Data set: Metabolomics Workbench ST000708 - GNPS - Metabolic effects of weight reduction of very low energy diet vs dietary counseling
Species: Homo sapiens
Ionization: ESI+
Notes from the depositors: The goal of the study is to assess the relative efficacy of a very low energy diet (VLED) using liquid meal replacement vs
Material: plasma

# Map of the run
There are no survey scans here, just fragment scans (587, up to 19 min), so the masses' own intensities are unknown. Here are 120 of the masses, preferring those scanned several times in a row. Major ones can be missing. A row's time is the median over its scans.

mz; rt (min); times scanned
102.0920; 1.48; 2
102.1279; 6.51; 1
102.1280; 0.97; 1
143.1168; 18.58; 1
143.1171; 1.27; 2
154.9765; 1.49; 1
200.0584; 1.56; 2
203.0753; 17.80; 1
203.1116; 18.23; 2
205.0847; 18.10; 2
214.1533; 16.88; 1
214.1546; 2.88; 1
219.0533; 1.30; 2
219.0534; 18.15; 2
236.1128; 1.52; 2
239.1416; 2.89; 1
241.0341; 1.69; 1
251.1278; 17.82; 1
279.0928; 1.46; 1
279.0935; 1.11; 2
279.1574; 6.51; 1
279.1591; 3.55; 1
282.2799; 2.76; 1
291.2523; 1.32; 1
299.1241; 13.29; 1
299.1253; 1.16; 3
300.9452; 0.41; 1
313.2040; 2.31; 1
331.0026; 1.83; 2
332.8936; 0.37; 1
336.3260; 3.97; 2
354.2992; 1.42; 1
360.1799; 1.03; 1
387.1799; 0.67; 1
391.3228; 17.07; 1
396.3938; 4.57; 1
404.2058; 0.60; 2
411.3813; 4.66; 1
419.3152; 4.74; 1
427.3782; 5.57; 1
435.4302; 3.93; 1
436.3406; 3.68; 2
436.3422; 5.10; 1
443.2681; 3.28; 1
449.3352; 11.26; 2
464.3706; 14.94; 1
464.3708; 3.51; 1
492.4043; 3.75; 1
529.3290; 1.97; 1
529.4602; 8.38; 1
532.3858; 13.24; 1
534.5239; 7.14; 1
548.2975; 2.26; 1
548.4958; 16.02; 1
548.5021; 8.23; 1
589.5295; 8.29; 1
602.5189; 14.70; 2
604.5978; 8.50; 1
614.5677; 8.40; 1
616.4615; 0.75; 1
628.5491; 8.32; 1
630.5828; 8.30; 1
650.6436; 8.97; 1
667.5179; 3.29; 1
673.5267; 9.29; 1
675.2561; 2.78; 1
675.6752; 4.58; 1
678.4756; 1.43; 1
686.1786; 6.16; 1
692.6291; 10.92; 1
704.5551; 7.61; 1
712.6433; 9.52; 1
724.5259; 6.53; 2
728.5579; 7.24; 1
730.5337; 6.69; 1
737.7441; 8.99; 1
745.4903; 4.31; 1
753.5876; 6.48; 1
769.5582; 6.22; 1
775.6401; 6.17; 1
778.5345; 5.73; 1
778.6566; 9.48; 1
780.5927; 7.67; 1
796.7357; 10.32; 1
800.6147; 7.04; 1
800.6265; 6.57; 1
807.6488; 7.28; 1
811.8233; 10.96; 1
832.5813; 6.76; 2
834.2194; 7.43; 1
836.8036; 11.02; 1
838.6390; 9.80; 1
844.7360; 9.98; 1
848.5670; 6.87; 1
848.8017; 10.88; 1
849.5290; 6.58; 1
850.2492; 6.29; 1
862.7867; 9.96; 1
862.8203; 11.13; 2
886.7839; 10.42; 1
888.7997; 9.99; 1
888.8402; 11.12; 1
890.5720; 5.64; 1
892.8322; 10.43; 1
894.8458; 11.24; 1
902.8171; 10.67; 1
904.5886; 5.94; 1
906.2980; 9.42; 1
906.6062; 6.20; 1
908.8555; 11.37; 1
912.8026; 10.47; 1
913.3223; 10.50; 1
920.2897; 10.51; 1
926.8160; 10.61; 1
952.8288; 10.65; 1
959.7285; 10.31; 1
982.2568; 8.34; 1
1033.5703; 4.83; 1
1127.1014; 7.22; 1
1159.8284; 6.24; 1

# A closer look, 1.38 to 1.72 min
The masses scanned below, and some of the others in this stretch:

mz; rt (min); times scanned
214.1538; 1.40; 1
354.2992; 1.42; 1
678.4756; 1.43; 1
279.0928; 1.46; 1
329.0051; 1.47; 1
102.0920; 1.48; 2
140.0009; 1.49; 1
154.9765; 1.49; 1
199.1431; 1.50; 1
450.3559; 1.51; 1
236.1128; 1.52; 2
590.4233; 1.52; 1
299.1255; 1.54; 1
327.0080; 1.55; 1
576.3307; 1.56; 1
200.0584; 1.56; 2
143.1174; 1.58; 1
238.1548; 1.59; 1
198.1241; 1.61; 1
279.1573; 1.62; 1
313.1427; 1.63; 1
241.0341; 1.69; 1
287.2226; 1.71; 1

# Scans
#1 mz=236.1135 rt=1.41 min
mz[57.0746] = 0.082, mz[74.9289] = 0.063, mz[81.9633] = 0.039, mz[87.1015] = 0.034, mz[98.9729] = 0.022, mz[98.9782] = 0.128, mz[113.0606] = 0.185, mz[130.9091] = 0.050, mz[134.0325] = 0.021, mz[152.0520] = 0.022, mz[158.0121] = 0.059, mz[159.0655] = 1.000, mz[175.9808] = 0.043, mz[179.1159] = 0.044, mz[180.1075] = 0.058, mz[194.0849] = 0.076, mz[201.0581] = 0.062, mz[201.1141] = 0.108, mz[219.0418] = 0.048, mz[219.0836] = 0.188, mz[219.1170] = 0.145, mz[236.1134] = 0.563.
[M+NH4]+ of C9H14O6; probably triacetin, CC(=O)OCC(COC(C)=O)OC(C)=O or a near isomer. Confidence 0.76.
Chance of each structure for C9H14O6 [M+NH4]+:
- triacetin, CC(=O)OCC(COC(C)=O)OC(C)=O 38%
- something else 62%
Fragment ions:
- 236.1134 C9H18NO6+ (precursor)
- 159.0655 C7H11O4+
- 113.0606 C6H9O2+

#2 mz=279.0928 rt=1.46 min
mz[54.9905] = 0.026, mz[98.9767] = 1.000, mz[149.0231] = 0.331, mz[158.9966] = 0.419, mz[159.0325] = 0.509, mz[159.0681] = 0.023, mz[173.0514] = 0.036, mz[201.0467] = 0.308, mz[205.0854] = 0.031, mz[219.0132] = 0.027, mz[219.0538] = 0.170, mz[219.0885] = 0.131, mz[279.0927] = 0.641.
Ion formula C18H16OP+; adduct and structure open. Some main peaks are unassigned, so the spectrum may be mixed.

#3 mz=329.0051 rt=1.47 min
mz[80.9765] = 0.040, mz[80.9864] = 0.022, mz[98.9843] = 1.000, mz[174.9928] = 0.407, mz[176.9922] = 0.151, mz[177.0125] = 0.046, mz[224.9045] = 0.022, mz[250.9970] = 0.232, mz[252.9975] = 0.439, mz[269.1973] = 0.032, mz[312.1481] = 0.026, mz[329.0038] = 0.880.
Tentative composition C9H19Cl3O4P+. What was isolated is the M+2 isotope of that ion.

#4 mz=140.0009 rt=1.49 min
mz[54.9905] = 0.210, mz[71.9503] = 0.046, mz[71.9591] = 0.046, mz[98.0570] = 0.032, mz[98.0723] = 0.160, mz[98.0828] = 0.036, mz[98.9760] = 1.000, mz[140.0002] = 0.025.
Likely inorganic or metal-containing ion. Confidence 0.80.

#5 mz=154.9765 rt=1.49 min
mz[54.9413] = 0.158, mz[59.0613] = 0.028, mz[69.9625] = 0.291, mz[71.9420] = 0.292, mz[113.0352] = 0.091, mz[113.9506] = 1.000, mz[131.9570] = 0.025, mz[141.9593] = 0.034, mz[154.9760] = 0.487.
Likely inorganic or metal-containing ion. Confidence 0.80.

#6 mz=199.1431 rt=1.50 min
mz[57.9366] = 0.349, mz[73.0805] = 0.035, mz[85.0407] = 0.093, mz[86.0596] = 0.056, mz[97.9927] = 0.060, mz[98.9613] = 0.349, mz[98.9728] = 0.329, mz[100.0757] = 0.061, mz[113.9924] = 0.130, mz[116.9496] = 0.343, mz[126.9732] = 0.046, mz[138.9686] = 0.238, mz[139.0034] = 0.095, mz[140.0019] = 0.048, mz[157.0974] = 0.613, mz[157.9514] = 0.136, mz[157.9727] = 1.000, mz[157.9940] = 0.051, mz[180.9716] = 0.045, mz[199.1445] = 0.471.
Precursor loses C3H6 to 157.0974. Low-mass fragments fit 86.0596 C4H8NO+.

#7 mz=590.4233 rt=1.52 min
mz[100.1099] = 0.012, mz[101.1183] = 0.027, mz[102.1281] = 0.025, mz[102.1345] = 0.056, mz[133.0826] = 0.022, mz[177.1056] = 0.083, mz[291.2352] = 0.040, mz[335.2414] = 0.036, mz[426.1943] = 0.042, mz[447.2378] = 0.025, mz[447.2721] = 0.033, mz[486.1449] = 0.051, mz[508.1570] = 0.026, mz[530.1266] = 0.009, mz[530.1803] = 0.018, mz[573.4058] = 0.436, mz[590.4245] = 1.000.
Tentative composition C31H60NO9+. This scan alone may not settle the call.

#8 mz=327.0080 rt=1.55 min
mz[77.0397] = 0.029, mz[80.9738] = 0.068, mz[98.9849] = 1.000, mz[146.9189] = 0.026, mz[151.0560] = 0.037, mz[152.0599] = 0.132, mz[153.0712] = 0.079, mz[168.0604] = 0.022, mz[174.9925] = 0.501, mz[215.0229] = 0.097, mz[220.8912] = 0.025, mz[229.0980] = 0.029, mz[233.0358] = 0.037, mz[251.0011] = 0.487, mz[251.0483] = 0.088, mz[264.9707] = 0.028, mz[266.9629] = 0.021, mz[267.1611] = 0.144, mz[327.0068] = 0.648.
Tentative composition C9H19Cl3O4P+.

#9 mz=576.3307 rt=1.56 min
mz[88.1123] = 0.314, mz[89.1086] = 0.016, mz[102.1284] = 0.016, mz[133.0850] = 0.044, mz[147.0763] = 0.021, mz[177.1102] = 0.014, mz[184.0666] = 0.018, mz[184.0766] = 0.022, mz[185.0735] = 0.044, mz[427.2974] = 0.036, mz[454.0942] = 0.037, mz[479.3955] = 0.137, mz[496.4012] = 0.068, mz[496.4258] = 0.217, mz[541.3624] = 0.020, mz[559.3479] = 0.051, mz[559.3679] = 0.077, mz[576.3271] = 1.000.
Low-mass fragments fit 147.0763 C5H11N2O3+, 102.1284 C6H16N+, 88.1123 C5H14N+.

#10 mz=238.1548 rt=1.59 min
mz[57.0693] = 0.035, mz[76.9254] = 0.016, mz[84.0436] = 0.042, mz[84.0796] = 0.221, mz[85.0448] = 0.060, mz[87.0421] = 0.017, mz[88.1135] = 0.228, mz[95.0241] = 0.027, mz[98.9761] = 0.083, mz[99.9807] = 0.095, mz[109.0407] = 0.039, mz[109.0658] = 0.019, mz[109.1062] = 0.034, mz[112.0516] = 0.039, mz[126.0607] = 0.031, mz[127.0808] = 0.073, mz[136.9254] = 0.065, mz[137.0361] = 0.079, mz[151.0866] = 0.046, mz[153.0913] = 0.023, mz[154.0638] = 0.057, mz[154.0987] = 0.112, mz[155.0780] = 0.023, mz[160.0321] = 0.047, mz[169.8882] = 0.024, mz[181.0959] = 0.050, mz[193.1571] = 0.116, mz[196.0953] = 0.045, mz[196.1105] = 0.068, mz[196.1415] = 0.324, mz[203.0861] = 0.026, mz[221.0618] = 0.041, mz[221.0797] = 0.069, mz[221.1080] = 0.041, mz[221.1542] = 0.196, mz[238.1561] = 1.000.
Low-mass fragments fit 109.0658 C7H9O+, 57.0693 C4H9+.

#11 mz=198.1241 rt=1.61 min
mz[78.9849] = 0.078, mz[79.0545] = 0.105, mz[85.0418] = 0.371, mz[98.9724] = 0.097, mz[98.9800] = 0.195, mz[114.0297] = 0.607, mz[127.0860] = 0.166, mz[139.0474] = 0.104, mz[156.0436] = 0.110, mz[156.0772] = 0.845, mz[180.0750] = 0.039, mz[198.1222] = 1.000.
C9H16N3O2+; most likely C9H15N3O2 as [M+H]+. No structure assigned. This scan alone may not settle the call. Confidence 0.71.
Fragment ions:
- 198.1222 C9H16N3O2+ (precursor)
- 156.0772 C6H10N3O2+
- 127.0860 C6H11N2O+
- 114.0297 C3H4N3O2+
- 79.0545 C6H7+

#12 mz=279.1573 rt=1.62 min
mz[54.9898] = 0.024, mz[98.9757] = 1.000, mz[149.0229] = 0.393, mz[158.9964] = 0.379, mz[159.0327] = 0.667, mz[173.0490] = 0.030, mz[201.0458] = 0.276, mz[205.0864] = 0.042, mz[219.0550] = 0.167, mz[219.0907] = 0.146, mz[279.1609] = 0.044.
Probably not a sample metabolite as such: calcium adduct ion, CaC10H27N2O4+. Confidence 0.73.

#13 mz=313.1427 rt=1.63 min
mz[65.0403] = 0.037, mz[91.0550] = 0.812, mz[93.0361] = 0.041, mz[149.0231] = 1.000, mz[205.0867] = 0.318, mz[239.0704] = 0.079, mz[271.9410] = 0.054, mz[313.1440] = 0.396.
[M+H]+ of C19H20O4; probably Benzyl butyl phthalate, CCCCOC(=O)c1ccccc1C(=O)OCc1ccccc1 or a near isomer. Confidence 0.81.
Chance of each structure for C19H20O4 [M+H]+:
- Benzyl butyl phthalate, CCCCOC(=O)c1ccccc1C(=O)OCc1ccccc1 45%
- something else 55%
Fragment ions:
- 313.1440 C19H21O4+ (precursor)
- 239.0704 C15H11O3+
- 205.0867 C12H13O3+
- 149.0231 C8H5O3+
- 91.0550 C7H7+

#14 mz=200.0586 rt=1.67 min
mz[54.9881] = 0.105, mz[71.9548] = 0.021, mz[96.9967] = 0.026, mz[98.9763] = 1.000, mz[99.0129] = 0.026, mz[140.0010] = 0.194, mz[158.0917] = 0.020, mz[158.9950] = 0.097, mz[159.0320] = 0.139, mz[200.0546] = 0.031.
Probably not a sample metabolite as such: calcium adduct ion, CaC7H14NO3+. Confidence 0.58.

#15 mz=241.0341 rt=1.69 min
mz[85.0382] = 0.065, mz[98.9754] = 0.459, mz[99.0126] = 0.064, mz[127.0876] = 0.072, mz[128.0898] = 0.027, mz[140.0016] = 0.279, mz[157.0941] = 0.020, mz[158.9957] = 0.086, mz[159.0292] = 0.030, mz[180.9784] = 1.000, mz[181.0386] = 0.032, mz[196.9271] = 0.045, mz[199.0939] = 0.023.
Likely metal adduct ion. Confidence 0.53.

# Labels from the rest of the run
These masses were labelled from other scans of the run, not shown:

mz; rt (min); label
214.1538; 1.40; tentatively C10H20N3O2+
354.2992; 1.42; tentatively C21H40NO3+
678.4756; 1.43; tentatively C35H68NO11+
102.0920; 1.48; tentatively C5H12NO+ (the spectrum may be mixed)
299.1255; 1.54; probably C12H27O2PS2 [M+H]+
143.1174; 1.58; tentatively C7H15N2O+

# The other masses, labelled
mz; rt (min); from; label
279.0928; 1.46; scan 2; probably C18H16OP+ (the spectrum may be mixed)
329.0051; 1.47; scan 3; perhaps an isotope peak of C9H19Cl3O4P+
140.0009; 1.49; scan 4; probably an inorganic or metal-containing ion
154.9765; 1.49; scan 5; probably an inorganic or metal-containing ion
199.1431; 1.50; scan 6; unassigned
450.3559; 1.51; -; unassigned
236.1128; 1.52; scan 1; likely triacetin or an isomer, C9H14O6 [M+NH4]+
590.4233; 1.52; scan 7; tentatively C31H60NO9+
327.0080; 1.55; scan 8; tentatively C9H19Cl3O4P+
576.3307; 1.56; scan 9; unassigned
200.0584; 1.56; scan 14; probably a calcium adduct ion
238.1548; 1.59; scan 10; unassigned
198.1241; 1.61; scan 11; probably C9H15N3O2 [M+H]+
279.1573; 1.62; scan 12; probably a calcium adduct ion
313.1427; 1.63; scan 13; likely Benzyl butyl phthalate or an isomer, C19H20O4 [M+H]+, usually a lab contaminant
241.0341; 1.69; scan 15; probably a metal adduct ion
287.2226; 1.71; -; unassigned